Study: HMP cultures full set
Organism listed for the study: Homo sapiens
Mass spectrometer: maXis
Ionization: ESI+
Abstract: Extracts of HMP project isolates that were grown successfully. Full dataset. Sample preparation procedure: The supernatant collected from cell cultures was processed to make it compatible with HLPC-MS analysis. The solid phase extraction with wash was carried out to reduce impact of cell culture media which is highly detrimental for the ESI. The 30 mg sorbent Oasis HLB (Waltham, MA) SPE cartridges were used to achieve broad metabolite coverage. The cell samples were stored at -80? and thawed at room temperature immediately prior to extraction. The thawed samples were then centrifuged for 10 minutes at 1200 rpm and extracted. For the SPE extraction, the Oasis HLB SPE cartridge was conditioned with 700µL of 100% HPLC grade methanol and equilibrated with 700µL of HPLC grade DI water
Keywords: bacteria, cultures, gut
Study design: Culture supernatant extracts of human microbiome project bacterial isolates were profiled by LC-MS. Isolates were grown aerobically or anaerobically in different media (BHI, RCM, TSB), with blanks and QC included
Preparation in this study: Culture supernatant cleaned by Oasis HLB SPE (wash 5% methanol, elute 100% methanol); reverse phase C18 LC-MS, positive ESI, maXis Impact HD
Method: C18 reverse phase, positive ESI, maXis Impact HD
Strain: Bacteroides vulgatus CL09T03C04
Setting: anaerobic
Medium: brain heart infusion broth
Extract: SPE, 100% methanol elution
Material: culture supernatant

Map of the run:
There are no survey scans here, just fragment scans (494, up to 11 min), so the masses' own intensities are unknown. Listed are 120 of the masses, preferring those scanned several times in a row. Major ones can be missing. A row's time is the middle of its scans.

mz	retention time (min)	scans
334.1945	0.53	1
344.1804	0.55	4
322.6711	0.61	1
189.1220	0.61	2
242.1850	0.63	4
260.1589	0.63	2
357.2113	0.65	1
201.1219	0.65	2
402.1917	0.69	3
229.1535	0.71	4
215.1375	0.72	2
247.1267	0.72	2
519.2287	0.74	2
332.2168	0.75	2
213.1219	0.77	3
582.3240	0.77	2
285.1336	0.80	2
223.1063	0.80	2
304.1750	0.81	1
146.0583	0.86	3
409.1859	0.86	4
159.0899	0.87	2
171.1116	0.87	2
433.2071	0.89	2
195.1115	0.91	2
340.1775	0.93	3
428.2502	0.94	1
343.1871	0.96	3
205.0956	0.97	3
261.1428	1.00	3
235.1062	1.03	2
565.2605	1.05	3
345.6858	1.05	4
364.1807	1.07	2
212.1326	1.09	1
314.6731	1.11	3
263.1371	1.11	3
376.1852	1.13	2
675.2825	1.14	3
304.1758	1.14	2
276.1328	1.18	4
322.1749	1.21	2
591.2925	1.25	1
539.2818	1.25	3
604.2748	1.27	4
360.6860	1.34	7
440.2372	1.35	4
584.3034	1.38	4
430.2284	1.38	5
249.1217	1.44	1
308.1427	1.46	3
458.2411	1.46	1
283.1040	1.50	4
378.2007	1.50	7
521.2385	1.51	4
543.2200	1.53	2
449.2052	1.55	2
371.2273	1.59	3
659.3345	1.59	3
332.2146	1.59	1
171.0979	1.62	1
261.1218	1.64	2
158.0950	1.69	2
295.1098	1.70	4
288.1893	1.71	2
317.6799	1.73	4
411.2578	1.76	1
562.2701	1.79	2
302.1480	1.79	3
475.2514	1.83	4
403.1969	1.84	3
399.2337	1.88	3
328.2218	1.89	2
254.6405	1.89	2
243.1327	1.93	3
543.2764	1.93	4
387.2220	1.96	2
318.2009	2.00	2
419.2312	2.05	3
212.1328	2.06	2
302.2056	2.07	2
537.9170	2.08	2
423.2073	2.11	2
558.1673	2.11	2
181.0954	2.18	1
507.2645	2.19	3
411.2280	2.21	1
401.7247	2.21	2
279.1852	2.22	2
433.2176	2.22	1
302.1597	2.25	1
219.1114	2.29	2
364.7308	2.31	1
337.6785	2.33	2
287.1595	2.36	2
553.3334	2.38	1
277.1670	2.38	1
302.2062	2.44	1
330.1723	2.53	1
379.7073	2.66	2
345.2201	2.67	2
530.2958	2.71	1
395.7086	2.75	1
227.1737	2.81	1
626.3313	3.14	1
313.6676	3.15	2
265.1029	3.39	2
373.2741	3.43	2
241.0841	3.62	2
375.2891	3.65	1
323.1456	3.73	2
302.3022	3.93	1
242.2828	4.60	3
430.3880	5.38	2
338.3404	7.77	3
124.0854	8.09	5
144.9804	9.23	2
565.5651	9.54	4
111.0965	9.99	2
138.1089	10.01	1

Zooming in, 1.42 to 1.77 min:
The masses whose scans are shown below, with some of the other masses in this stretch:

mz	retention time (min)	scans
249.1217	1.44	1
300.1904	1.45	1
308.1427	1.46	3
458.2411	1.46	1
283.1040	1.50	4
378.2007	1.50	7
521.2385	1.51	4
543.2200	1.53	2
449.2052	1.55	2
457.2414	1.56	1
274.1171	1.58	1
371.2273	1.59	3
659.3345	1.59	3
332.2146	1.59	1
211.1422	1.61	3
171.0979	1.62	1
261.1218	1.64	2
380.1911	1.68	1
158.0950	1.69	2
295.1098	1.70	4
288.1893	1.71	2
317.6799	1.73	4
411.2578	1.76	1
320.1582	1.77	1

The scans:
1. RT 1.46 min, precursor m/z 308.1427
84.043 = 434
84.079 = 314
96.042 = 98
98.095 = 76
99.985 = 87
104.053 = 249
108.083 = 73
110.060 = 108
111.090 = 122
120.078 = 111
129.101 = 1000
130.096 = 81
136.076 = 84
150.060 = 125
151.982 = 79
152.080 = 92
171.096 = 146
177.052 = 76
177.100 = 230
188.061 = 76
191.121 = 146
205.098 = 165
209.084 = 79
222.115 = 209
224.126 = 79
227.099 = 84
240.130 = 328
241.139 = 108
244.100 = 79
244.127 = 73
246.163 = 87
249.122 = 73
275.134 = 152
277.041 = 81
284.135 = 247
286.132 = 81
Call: Small ions: 136.076 C8H10NO+, 84.079 C5H10N+. Formula candidates: C15H22N3O2S+ 0.28. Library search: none.

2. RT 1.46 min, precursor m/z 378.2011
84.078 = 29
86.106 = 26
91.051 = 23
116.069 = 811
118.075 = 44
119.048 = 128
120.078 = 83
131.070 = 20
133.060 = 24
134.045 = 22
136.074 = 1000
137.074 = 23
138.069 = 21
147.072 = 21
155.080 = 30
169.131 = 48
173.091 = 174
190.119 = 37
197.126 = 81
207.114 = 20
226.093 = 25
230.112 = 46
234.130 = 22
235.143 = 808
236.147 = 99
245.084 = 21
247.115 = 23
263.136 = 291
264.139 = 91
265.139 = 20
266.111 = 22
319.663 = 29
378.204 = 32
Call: Likely formula C19H27N3O5 ([M+H]+, ion C19H28N3O5+).

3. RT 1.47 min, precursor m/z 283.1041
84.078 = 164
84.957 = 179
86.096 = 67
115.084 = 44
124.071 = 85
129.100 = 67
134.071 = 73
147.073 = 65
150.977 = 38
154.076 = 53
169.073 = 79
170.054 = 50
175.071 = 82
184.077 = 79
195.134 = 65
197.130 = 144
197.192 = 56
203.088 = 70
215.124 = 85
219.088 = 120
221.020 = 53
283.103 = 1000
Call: Mass differences fit CH2O2 + H2O to 219.088. Small ions: 170.054 C6H8N3O3+, 86.096 C5H12N+. No confident formula. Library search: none.

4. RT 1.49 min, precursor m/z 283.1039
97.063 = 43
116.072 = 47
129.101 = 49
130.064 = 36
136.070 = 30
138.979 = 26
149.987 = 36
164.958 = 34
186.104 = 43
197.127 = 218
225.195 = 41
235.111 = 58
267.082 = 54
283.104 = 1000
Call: The ion is C14H16N2NaO3+. Another ion of the same compound would help confirm this.

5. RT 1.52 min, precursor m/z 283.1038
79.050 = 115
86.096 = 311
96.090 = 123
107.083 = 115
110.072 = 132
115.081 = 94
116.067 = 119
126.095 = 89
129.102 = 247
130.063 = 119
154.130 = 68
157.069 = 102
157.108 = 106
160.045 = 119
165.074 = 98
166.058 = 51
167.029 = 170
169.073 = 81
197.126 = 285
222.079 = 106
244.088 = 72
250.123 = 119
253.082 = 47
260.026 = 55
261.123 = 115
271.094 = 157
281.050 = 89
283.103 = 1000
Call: Ion formula probably C14H16N2NaO3+. Another ion of the same compound would help confirm this.

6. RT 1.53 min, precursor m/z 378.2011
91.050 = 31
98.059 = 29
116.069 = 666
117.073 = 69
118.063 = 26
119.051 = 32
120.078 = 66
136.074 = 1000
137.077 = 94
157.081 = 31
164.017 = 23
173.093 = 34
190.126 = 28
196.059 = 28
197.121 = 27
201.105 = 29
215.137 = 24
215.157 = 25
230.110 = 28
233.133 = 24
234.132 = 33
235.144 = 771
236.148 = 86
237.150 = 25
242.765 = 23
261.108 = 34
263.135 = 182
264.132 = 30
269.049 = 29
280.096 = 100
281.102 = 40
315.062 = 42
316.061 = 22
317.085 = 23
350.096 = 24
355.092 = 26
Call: [M+H]+ of C19H27N3O5; a weak lead is Tyr-Val-Pro, CC(C)C(NC(=O)C(N)Cc1ccc(O)cc1)C(=O)N1CCCC1C(=O)O or something close to it. Estimated probability 0.68. Likely class: Carboxylic acids and derivatives.
Peaks: m/z 235.144 C13H19N2O2+

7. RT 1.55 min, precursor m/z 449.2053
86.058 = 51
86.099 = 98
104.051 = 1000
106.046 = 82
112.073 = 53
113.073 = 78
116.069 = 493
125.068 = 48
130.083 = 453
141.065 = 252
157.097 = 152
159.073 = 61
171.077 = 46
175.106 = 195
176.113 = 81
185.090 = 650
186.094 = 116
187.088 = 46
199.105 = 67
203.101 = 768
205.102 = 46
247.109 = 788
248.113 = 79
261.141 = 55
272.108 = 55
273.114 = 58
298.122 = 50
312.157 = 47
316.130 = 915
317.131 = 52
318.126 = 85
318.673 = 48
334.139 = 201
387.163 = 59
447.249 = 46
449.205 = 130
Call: Ion formula probably C18H33N4O7S+. Estimated probability 0.84. Likely class: Carboxylic acids and derivatives.
Peaks: m/z 449.205 C18H33N4O7S+ precursor; m/z 334.139 C16H20N3O5+; m/z 312.157 C11H26N3O5S+; m/z 298.122 C13H20N3O3S+; m/z 273.114 C13H21O4S+; m/z 272.108 C16H18NOS+; m/z 261.141 C15H21N2S+; m/z 247.109 C10H19N2O3S+; m/z 205.102 C16H13+; m/z 203.101 C8H15N2O4+; m/z 187.088 C8H15N2OS+; m/z 175.106 C7H15N2O3+; m/z 157.097 C7H13N2O2+; m/z 141.065 C6H9N2O2+; m/z 116.069 C5H10NO2+

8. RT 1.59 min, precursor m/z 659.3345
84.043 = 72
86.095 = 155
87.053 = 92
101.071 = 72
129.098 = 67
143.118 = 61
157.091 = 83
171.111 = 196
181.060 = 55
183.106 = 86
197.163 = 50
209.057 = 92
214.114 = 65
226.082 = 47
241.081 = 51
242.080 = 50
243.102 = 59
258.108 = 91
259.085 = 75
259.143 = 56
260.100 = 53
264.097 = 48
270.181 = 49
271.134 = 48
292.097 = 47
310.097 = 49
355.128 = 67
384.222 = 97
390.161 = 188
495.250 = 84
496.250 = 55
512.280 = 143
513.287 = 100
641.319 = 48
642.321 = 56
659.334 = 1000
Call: Ion formula probably C27H47N8O11+. A better scan would help confirm this. Estimated probability 0.67.
Peaks: m/z 659.334 C27H47N8O11+ precursor; m/z 641.319 C27H45N8O10+; m/z 390.161 C14H24N5O8+; m/z 270.181 C13H24N3O3+; m/z 259.143 C15H19N2O2+; m/z 259.085 C17H11N2O+; m/z 243.102 C15H15O3+; m/z 242.080 C14H12NO3+; m/z 181.060 C8H9N2O3+; m/z 171.111 C8H15N2O2+; m/z 143.118 C7H15N2O+; m/z 101.071 C4H9N2O+; m/z 86.095 C5H12N+; m/z 84.043 C4H6NO+

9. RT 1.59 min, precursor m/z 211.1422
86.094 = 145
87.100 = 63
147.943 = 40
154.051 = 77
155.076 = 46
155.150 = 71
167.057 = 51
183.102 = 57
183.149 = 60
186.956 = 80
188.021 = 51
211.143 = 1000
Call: The ion is C11H19N2O2+. A better scan would help confirm this.

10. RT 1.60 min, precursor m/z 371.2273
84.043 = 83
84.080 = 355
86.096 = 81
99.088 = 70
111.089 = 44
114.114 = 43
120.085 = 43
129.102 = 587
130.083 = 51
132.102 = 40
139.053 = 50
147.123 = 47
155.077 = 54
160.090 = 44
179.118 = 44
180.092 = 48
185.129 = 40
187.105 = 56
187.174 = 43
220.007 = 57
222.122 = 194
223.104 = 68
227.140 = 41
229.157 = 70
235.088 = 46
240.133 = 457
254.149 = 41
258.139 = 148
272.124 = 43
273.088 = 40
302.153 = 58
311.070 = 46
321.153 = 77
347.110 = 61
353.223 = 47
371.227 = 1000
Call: Ion formula probably C17H31N4O5+. A better scan would help confirm this. Estimated probability 0.84.
Peaks: m/z 371.227 C17H31N4O5+ precursor; m/z 272.124 C11H18N3O5+; m/z 254.149 C12H20N3O3+; m/z 240.133 C11H18N3O3+; m/z 227.140 C11H19N2O3+; m/z 223.104 C6H15N4O5+; m/z 222.122 C11H16N3O2+; m/z 185.129 C9H17N2O2+; m/z 179.118 C10H15N2O+; m/z 147.123 C5H15N4O+; m/z 139.053 C11H7+; m/z 132.102 C6H14NO2+; m/z 129.102 C6H13N2O+; m/z 86.096 C5H12N+; m/z 84.080 C5H10N+

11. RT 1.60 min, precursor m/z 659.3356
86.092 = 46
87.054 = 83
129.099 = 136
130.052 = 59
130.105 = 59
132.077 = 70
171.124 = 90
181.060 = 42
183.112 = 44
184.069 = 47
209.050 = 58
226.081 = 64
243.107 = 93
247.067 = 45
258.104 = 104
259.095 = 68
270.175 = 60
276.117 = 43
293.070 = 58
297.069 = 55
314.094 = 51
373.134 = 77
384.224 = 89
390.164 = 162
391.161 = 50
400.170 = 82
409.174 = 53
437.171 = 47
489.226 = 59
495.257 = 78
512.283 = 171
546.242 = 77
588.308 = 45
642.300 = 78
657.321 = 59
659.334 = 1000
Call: Likely formula C27H46N8O11 ([M+H]+, ion C27H47N8O11+). Estimated probability 0.83. Likely class: Polypeptides. A better scan would help confirm this.
Peaks: m/z 659.334 C27H47N8O11+ precursor; m/z 400.170 C17H26N3O8+; m/z 390.164 C19H24N3O6+; m/z 373.134 C14H21N4O8+; m/z 270.175 C8H24N5O5+; m/z 258.104 C5H16N5O7+; m/z 226.081 C9H12N3O4+; m/z 209.050 C4H9N4O6+; m/z 183.112 C9H15N2O2+; m/z 181.060 C8H9N2O3+; m/z 171.124 C7H15N4O+; m/z 132.077 C4H10N3O2+; m/z 130.052 C8H6N2+•

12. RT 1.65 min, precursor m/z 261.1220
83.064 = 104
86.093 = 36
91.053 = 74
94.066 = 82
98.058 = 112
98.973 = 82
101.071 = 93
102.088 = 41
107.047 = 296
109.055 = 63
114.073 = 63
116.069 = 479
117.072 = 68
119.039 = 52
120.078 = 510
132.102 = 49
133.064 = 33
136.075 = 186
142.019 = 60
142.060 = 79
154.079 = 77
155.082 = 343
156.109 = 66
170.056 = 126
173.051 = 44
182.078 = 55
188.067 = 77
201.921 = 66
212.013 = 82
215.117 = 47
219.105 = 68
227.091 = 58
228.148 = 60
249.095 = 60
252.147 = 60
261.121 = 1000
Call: The ion is C14H17N2O3+. A better scan would help confirm this.

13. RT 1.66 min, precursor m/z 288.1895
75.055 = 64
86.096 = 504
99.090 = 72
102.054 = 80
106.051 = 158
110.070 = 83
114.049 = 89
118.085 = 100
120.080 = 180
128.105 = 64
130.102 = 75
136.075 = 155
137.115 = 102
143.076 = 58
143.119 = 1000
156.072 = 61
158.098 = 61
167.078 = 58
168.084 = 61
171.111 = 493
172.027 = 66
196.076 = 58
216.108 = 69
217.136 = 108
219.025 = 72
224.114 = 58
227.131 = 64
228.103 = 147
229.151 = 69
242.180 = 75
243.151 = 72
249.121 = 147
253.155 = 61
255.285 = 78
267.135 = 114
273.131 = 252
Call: Likely formula C13H25N3O4 ([M+H]+, ion C13H26N3O4+). A better scan would help confirm this. Estimated probability 0.89.
Candidates for C13H25N3O4 [M+H]+, with the chance of each: Gly-Ile-Val, CCC(C)C(NC(=O)CN)C(=O)NC(C(=O)O)C(C)C 22%; Gly-Leu-Val, CC(C)CC(NC(=O)CN)C(=O)NC(C(=O)O)C(C)C 7%; not listed 71%
Peaks: m/z 253.155 C13H21N2O3+; m/z 171.111 C8H15N2O2+; m/z 143.119 C7H15N2O+; m/z 136.075 C8H10NO+; m/z 110.070 C5H8N3+; m/z 106.051 C3H8NO3+; m/z 102.054 C4H8NO2+; m/z 86.096 C5H12N+; m/z 75.055 C2H7N2O+

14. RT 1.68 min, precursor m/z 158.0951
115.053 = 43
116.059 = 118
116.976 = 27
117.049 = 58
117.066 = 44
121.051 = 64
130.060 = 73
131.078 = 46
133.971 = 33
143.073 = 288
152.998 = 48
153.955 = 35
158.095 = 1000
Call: Ion formula probably C11H12N+. A better scan would help confirm this.

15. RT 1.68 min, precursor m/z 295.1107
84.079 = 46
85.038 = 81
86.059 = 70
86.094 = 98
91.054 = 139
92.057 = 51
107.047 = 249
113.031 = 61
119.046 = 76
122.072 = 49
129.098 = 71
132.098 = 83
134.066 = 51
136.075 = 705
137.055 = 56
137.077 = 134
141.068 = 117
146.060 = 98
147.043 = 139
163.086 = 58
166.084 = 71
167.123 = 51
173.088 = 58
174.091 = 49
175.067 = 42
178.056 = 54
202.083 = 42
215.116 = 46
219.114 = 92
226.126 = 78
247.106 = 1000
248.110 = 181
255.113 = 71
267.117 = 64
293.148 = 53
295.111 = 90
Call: Ion formula probably C14H19N2O3S+. A better scan would help confirm this. Estimated probability 0.70.
Candidates for C14H18N2O3S [M+H]+, with the chance of each: CSCCC1NC(=O)C(Cc2ccc(O)cc2)NC1=O 30%; not listed 70%
Peaks: m/z 295.111 C14H19N2O3S+ precursor; m/z 267.117 C13H19N2O2S+; m/z 247.106 C13H15N2O3+; m/z 219.114 C12H15N2O2+; m/z 215.116 C13H15N2O+; m/z 174.091 C11H12NO+; m/z 163.086 C9H11N2O+; m/z 147.043 C9H7O2+; m/z 146.060 C9H8NO+; m/z 136.075 C8H10NO+; m/z 91.054 C7H7+; m/z 86.059 C4H8NO+

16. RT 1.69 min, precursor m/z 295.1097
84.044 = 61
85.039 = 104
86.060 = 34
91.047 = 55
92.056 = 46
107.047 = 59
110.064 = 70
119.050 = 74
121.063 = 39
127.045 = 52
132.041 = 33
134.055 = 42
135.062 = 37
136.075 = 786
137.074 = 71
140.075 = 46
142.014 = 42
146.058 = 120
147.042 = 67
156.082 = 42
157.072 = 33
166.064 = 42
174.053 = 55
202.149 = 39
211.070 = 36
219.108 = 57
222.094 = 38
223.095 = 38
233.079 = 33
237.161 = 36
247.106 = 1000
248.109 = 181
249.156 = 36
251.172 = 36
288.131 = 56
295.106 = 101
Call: Ion formula probably C14H19N2O3S+. A better scan would help confirm this. Estimated probability 0.65.
Candidates for C14H18N2O3S [M+H]+, with the chance of each: CSCCC1NC(=O)C(Cc2ccc(O)cc2)NC1=O 30%; not listed 70%
Peaks: m/z 247.106 C13H15N2O3+; m/z 174.053 C10H8NO2+; m/z 166.064 C12H8N+; m/z 156.082 C8H14NS+; m/z 137.074 C4H13N2OS+; m/z 136.075 C8H10NO+; m/z 119.050 C8H7O+; m/z 85.039 C3H5N2O+; m/z 84.044 C4H6NO+

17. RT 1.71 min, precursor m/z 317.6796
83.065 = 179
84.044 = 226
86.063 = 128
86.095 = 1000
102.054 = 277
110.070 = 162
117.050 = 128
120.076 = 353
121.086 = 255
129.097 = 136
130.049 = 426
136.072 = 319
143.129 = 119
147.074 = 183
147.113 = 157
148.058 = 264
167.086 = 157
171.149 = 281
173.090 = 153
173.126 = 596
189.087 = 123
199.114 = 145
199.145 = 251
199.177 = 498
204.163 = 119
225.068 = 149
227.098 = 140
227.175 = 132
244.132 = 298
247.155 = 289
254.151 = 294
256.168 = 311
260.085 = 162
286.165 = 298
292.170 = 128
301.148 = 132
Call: Small ions: 102.054 C4H8NO2+, 86.095 C5H12N+, 84.044 C4H6NO+. No confident formula. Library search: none.

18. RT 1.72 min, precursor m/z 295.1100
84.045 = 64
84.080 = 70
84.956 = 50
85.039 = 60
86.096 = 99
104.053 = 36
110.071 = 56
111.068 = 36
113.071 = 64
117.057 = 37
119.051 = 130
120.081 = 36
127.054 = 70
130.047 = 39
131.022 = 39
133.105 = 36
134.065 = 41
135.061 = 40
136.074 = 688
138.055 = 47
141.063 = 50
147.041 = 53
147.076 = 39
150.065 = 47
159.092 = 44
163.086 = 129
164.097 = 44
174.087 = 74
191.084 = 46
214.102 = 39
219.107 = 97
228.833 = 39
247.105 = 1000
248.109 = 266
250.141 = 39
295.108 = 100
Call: Ion formula probably C14H19N2O3S+. A better scan would help confirm this. Much of the strong signal is not assigned to this ion.

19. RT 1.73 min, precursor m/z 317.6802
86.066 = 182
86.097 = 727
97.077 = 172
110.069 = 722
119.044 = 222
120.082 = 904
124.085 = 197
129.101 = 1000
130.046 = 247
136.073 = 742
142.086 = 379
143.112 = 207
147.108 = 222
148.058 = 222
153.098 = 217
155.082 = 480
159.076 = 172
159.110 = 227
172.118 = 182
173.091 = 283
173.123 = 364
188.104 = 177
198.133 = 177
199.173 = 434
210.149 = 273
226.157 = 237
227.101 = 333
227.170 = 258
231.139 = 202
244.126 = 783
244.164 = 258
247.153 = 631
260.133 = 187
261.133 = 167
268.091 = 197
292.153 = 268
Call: Small ions: 86.097 C5H12N+. No confident formula. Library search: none.

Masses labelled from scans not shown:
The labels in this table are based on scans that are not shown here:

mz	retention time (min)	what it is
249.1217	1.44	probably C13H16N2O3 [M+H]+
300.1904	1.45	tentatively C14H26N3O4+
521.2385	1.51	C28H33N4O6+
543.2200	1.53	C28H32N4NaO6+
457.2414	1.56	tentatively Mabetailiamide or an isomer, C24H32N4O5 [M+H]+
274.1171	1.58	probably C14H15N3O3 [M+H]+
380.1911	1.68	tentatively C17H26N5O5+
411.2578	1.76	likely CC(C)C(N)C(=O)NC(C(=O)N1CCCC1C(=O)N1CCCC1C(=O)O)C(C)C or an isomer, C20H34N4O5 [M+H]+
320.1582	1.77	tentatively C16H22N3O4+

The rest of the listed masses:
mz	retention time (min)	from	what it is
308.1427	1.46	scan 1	not assigned
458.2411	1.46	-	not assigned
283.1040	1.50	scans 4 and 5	probably C14H16N2NaO3+
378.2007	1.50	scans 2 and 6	tentatively Tyr-Val-Pro or an isomer, C19H27N3O5 [M+H]+
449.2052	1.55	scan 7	tentatively C18H33N4O7S+
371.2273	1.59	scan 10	tentatively C17H31N4O5+
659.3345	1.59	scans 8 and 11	probably C27H46N8O11 [M+H]+
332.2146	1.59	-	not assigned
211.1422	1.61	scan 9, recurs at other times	probably C11H19N2O2+ (perhaps background, or a peak's tail)
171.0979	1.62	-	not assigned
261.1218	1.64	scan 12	probably C14H17N2O3+
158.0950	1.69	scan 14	tentatively C11H12N+
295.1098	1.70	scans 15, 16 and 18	tentatively C14H19N2O3S+
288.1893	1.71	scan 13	probably C13H25N3O4 [M+H]+
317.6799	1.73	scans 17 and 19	not assigned